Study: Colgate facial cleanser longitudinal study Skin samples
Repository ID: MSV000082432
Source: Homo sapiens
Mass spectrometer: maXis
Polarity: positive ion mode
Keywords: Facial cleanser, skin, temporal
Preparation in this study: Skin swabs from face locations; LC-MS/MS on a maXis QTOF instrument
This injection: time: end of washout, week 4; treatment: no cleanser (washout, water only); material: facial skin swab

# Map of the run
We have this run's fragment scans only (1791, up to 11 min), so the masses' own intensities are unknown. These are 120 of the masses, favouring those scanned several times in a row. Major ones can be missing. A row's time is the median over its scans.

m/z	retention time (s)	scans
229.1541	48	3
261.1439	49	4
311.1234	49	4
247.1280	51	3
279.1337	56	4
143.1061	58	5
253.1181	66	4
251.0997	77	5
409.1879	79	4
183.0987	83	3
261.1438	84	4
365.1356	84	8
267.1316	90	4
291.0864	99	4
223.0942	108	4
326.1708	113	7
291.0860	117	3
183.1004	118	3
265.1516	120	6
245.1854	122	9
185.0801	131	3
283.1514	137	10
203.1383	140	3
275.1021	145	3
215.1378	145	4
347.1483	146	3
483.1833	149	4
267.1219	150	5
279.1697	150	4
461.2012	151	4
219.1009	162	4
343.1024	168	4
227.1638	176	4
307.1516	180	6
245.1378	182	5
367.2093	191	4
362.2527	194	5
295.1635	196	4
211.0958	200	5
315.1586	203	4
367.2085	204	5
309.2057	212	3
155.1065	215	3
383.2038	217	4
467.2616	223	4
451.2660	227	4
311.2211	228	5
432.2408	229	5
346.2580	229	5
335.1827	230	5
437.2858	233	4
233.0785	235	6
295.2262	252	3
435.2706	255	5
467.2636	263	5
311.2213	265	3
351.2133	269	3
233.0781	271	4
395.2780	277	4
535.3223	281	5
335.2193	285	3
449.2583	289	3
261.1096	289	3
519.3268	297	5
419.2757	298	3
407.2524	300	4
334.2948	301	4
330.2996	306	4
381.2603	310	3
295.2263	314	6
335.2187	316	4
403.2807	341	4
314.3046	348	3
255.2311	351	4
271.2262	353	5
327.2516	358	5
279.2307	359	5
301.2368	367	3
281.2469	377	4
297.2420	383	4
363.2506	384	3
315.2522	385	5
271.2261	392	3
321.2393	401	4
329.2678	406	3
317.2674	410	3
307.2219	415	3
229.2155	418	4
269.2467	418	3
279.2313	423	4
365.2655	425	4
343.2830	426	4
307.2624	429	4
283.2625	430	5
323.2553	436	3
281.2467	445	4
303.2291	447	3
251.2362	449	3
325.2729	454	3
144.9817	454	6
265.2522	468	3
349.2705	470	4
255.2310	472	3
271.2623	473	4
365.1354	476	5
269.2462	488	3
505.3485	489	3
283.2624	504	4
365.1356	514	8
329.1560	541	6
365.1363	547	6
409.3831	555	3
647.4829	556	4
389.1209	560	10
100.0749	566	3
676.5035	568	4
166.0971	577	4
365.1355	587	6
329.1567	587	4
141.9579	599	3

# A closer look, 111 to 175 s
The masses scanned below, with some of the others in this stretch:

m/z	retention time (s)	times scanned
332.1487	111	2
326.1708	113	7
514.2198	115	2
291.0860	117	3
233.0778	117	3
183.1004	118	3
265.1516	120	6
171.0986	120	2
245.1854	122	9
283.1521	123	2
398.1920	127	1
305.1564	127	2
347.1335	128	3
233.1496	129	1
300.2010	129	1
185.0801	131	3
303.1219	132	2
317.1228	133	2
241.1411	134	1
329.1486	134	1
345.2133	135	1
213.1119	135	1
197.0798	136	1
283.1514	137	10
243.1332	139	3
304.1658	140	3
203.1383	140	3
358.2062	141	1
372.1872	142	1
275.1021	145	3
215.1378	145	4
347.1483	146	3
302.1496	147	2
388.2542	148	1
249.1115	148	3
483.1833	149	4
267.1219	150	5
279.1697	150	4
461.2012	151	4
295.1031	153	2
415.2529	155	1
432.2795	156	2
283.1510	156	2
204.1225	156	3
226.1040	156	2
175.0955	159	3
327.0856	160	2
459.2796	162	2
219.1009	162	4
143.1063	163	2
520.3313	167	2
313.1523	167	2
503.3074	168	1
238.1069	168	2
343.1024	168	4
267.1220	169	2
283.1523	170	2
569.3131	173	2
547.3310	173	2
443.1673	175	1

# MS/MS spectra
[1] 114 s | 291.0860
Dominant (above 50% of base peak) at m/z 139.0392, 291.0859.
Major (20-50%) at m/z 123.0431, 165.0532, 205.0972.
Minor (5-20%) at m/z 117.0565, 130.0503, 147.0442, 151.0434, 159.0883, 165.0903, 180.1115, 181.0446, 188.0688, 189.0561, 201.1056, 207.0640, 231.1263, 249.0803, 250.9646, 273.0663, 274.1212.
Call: Ion formula C15H15O6+; adduct and structure open. (p = 1.00). Likely class: Flavonoids.
Peak formulas, by exact mass: 123.0431 C7H7O2+ | 139.0392 C7H7O3+ | 147.0442 C9H7O2+ | 165.0532 C9H9O3+ | 207.0640 C11H11O4+
Possible structures for C15H14O6 [M+H]+ (probability): 0.25 epicatechin, Oc1cc(O)c2c(c1)OC(c1ccc(O)c(O)c1)C(O)C2 | 0.08 2-(2,3-dihydroxyphenyl)-3,4-dihydro-2H-chromene-3,5,7-triol, Oc1cc(O)c2c(c1)OC(c1cccc(O)c1O)C(O)C2 | 0.04 3`,4,4`,5,7-Pentahydroxyflavan, Oc1cc(O)c2c(c1)OC(c1ccc(O)c(O)c1)CC2O | 0.63 none of these

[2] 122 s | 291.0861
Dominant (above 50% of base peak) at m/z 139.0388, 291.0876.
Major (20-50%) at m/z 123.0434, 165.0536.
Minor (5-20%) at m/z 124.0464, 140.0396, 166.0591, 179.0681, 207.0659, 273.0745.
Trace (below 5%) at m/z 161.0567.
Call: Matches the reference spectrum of epicatechin. Formula C15H14O6, ion [M+H]+, structure Oc1cc(O)c2c(c1)OC(c1ccc(O)c(O)c1)C(O)C2. Ambiguous: 3`,4,4`,5,7-Pentahydroxyflavan (Oc1cc(O)c2c(c1)OC(c1ccc(O)c(O)c1)CC2O) fits too.
Peak formulas, by exact mass: 123.0434 C7H7O2+ | 139.0388 C7H7O3+ | 165.0536 C9H9O3+ | 207.0659 C11H11O4+ | 273.0745 C15H13O5+

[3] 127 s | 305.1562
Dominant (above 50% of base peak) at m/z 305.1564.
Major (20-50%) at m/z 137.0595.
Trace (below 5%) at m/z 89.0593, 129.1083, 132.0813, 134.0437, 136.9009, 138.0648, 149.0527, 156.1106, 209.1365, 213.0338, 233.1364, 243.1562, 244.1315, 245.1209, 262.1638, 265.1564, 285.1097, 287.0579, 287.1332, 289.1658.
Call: Ion formula C12H26NaO7+; adduct and structure open. Another ion of the same compound would help confirm this.

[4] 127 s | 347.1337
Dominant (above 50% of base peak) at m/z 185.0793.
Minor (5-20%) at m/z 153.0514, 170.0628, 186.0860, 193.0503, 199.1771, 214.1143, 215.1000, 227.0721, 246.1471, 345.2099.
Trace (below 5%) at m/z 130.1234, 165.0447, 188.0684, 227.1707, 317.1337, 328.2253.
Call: Ion C15H23O9+, likely [M+H]+ of C15H22O9; structure open. (p = 0.91).
Peak formulas, by exact mass: 185.0793 C9H13O4+

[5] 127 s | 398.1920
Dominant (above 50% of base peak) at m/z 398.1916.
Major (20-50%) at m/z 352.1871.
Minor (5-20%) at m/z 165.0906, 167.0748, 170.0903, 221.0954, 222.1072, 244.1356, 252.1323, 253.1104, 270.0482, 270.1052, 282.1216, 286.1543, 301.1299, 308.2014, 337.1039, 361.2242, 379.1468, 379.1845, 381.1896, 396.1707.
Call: Neutral losses: CH2O2 to 352.1871, C6H10O4 to 252.1323. No confident formula. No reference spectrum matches.

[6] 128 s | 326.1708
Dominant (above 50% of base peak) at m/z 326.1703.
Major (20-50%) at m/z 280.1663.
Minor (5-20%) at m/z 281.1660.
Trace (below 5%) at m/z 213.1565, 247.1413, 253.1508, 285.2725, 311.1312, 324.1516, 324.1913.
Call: Ion C15H24N3O5+, likely [M+H]+ of C15H23N3O5; structure open. (p = 0.76). Likely class: Carboxylic acids and derivatives. This scan alone may not settle the call.
Peak formulas, by exact mass: 280.1663 C14H22N3O3+ | 326.1703 C15H24N3O5+ (precursor)
Possible structures for C15H23N3O5 [M+H]+ (probability): 0.14 O=C(O)CCCCCCCC(=O)NC(Cc1cnc[nH]1)C(=O)O (in silico) | 0.86 none of these

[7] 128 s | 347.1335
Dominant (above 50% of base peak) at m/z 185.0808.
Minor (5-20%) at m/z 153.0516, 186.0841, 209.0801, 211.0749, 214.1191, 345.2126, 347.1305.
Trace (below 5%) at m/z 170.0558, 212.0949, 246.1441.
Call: Ion C15H23O9+, likely [M+H]+ of C15H22O9; structure open. (p = 0.94).
Peak formulas, by exact mass: 185.0808 C9H13O4+ | 209.0801 C11H13O4+ | 211.0749 C14H11O2+ | 347.1305 C15H23O9+ (precursor)

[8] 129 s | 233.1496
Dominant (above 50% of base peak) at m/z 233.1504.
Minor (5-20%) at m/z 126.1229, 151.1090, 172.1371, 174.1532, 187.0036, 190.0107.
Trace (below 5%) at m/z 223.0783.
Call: Ion formula probably C10H21N2O4+. This scan alone may not settle the call.

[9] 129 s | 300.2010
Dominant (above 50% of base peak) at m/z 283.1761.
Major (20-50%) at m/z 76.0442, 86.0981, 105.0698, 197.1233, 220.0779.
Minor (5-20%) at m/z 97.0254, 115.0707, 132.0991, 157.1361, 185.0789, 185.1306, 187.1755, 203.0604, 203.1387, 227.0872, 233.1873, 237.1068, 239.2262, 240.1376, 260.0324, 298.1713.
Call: Ion formula C12H30NO7+; adduct and structure open. This scan alone may not settle the call.

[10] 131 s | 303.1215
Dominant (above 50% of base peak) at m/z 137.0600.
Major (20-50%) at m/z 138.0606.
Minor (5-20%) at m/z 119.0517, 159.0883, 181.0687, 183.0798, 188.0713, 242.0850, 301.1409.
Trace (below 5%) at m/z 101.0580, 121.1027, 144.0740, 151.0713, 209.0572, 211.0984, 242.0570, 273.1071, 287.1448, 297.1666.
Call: Ion C17H19O5+, likely [M+H]+ of C17H18O5; structure open. (p = 0.77).
Peak formulas, by exact mass: 137.0600 C8H9O2+ | 183.0798 C13H11O+

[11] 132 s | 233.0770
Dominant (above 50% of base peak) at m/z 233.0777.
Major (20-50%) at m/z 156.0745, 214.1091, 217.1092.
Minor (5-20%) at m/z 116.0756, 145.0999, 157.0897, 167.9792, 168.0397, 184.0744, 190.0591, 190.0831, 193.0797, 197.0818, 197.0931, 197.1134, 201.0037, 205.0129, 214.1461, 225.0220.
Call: Ion formula probably C11H14NaO4+. This scan alone may not settle the call.

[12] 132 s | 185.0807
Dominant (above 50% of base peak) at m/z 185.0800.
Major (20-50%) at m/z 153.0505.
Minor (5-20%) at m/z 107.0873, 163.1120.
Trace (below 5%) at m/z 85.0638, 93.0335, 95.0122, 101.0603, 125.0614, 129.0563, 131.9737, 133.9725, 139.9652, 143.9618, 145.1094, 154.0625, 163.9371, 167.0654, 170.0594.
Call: Ion C9H13O4+, likely [M+H]+ of C9H12O4; structure open.

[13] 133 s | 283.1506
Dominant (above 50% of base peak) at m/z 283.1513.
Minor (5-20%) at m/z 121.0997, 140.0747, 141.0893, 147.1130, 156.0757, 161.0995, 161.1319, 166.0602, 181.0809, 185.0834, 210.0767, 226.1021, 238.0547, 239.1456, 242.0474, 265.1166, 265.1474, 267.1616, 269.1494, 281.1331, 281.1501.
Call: Neutral losses: C6H10O5 to 121.0997. No confident formula. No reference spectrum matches.

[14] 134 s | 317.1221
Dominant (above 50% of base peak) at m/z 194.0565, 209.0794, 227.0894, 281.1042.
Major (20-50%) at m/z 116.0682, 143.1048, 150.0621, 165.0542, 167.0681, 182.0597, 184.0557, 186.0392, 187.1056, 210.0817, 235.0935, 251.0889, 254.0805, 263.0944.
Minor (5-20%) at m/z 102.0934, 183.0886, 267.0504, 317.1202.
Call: Ion formula probably C14H21O8+. This scan alone may not settle the call.

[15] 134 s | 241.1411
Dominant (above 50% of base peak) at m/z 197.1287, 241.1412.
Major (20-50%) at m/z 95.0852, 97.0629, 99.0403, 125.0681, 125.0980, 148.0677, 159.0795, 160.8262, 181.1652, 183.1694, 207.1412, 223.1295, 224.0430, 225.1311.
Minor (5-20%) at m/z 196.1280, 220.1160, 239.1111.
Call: Neutral losses: H2O to 223.1295. By mass alone: 95.0852 C7H11+. No confident formula. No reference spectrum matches.

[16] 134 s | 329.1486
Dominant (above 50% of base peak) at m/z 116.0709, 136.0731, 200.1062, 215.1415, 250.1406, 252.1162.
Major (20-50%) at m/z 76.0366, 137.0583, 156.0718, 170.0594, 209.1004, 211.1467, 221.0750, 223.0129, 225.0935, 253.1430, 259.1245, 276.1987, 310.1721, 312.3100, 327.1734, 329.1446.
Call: Ion formula probably C18H21N2O4+.

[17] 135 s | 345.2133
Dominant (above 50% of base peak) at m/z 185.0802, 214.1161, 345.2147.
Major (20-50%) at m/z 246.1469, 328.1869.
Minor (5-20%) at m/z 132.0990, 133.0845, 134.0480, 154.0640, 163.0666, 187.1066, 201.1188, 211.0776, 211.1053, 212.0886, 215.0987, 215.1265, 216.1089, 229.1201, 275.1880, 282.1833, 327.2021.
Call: Ion formula probably C15H29N4O5+. This scan alone may not settle the call. (p = 0.80).
Peak formulas, by exact mass: 154.0640 C11H8N+ | 185.0802 C9H13O4+ | 187.1066 C8H15N2O3+ | 215.1265 C11H19O4+ | 327.2021 C15H27N4O4+ | 328.1869 C15H26N3O5+ | 345.2147 C15H29N4O5+ (precursor)
Possible structures for C15H28N4O5 [M+H]+ (probability): 0.10 Val-Asn-Leu, CC(C)CC(NC(=O)C(CC(N)=O)NC(=O)C(N)C(C)C)C(=O)O | 0.09 Val-Asn-Ile, CCC(C)C(NC(=O)C(CC(N)=O)NC(=O)C(N)C(C)C)C(=O)O | 0.81 none of these

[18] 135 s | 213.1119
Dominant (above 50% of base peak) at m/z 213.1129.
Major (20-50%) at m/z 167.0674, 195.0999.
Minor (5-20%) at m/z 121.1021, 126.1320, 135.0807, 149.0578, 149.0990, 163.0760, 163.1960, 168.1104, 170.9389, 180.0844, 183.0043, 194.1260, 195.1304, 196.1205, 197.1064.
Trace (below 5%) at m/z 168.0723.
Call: Ion C11H17O4+, likely [M+H]+ of C11H16O4; structure open.

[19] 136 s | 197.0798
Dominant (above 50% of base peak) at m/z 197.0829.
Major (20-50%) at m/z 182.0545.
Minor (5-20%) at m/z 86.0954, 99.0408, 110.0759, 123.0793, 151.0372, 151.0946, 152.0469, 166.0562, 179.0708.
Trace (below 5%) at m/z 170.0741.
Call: Neutral losses: C2H6O to 151.0372, C2H2O3 to 123.0793. No confident formula. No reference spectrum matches.

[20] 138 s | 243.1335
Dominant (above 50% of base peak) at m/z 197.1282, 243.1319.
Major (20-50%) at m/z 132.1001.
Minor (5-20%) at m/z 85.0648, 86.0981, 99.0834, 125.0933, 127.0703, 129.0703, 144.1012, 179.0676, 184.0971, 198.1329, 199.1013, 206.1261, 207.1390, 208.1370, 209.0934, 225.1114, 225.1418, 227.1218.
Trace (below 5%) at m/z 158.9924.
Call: Ion C11H19N2O4+, likely [M+H]+ of C11H18N2O4; structure open. (p = 0.94). Likely class: Carboxylic acids and derivatives.
Peak formulas, by exact mass: 85.0648 C5H9O+ | 129.0703 C10H9+ | 144.1012 C7H14NO2+ | 184.0971 C9H14NO3+ | 197.1282 C10H17N2O2+ | 209.0934 C10H13N2O3+ | 243.1319 C11H19N2O4+ (precursor)
Possible structures for C11H18N2O4 [M+H]+ (probability): 0.42 Pyroglutamylleucine, CC(C)CC(NC(=O)C1CCC(=O)N1)C(=O)O | 0.18 PyroglutamylIsoleucine, CCC(C)C(NC(=O)C1CCC(=O)N1)C(=O)O | 0.05 2-[(5-oxopyrrolidine-2-carbonyl)amino]hexanoic acid, CCCCC(NC(=O)C1CCC(=O)N1)C(=O)O | 0.35 none of these

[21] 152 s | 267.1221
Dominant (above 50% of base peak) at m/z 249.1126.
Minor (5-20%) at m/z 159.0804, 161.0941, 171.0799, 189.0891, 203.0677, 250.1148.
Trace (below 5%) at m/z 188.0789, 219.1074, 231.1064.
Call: Ion C14H19O5+, likely [M+H]+ of C14H18O5; structure open. (p = 0.90).
Peak formulas, by exact mass: 159.0804 C11H11O+ | 171.0799 C12H11O+ | 189.0891 C12H13O2+ | 249.1126 C14H17O4+

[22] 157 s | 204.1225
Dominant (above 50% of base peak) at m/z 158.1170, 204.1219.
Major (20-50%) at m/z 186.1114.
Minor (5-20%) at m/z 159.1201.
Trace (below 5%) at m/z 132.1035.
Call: Ion formula C9H18NO4+; adduct and structure open. (p = 0.92). Likely class: Carboxylic acids and derivatives.
Peak formulas, by exact mass: 158.1170 C8H16NO2+ | 186.1114 C9H16NO3+ | 204.1219 C9H18NO4+ (precursor)

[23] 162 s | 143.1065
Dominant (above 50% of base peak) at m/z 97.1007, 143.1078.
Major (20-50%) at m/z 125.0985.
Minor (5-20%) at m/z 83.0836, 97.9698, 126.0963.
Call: Ion C8H15O2+, likely [M+H]+ of C8H14O2; structure open. (p = 0.93).
Peak formulas, by exact mass: 97.1007 C7H13+ | 143.1078 C8H15O2+ (precursor)
Possible structures for C8H14O2 [M+H]+ (probability): 0.35 CCCC1CCCC(=O)O1 | 0.06 4,5,5-trimethyloxan-2-one, CC1CC(=O)OCC1(C)C | 0.03 Cyclohexylacetic acid, O=C(O)CC1CCCCC1 | 0.56 none of these

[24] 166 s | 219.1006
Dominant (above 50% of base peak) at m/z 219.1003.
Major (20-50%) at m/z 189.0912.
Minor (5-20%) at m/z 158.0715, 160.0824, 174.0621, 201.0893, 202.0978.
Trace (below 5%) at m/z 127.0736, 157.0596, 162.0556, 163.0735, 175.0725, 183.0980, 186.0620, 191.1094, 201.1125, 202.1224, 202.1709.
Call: Ion formula C13H15O3+; adduct and structure open. (p = 0.95).
Peak formulas, by exact mass: 189.0912 C12H13O2+ | 201.0893 C13H13O2+ | 219.1003 C13H15O3+ (precursor)

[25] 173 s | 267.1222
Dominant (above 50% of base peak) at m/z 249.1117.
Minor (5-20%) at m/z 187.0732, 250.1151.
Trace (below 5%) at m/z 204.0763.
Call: Ion C14H19O5+, likely [M+H]+ of C14H18O5; structure open. (p = 0.97).
Peak formulas, by exact mass: 249.1117 C14H17O4+

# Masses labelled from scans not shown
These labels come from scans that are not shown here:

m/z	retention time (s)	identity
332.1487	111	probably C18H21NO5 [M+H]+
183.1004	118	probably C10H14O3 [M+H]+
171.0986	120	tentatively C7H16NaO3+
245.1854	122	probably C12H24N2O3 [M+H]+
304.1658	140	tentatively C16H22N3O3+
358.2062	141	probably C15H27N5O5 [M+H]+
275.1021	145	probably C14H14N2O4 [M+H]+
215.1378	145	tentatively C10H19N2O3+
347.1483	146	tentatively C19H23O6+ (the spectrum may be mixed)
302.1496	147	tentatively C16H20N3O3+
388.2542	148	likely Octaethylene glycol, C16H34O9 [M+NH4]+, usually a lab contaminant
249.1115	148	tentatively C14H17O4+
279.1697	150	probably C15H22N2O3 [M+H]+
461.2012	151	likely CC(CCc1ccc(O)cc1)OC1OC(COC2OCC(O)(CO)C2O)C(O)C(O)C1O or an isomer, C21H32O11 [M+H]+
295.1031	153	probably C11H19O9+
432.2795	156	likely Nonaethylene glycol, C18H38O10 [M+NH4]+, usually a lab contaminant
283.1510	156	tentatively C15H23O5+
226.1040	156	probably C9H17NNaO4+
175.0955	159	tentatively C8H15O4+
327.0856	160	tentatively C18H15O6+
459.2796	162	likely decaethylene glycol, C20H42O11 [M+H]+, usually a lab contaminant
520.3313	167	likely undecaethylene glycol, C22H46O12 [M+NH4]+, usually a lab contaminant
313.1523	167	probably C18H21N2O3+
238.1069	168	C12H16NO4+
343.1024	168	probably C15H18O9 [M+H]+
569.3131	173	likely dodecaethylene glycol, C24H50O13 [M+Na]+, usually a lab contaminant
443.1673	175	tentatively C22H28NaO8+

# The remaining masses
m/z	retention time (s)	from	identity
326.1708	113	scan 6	probably C15H23N3O5 [M+H]+
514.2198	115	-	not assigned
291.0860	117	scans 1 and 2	putatively epicatechin or an isomer, C15H14O6 [M+H]+
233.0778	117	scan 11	tentatively C11H14NaO4+
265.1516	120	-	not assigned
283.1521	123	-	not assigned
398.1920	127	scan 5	not assigned
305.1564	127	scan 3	probably C12H26NaO7+
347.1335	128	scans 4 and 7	probably C15H22O9 [M+H]+
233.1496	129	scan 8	tentatively C10H21N2O4+
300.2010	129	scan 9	probably C12H30NO7+
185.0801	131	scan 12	probably C9H12O4 [M+H]+
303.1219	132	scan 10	probably C17H18O5 [M+H]+
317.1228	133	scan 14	tentatively C14H21O8+
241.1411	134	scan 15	not assigned
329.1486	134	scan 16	tentatively C18H21N2O4+
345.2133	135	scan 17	tentatively C15H29N4O5+
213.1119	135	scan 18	probably C11H16O4 [M+H]+
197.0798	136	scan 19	not assigned
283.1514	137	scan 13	not assigned
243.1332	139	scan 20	probably C11H18N2O4 [M+H]+
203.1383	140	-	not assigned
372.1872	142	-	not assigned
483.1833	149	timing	probably [M+Na]+ of the molecule that gives 461.2012 (C21H32O11)
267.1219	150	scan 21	probably C14H18O5 [M+H]+
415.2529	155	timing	probably [M+H]+ of the molecule that gives 432.2795 (likely Nonaethylene glycol), usually a lab contaminant
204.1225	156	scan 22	C9H18NO4+
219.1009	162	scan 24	C13H15O3+
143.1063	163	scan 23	probably C8H14O2 [M+H]+
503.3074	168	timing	probably [M+H]+ of the molecule that gives 520.3313 (likely undecaethylene glycol), usually a lab contaminant
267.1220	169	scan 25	probably C14H18O5 [M+H]+
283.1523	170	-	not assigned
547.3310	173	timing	probably [M+H]+ of the molecule that gives 569.3131 (likely dodecaethylene glycol), usually a lab contaminant

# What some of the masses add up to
- At 151 s, 2 masses probably come from one molecule, likely CC(CCc1ccc(O)cc1)OC1OC(COC2OCC(O)(CO)C2O)C(O)C(O)C1O or an isomer (C21H32O11): 461.2012 [M+H]+ and 483.1833 [M+Na]+.
- At 156 s, 2 masses probably come from one molecule, likely Nonaethylene glycol (C18H38O10), usually a lab contaminant: 432.2795 [M+NH4]+ and 415.2529 [M+H]+.
- At 167 s, 2 masses probably come from one molecule, likely undecaethylene glycol (C22H46O12), usually a lab contaminant: 520.3313 [M+NH4]+ and 503.3074 [M+H]+.
- At 173 s, 2 masses probably come from one molecule, likely dodecaethylene glycol (C24H50O13), usually a lab contaminant: 569.3131 [M+Na]+ and 547.3310 [M+H]+.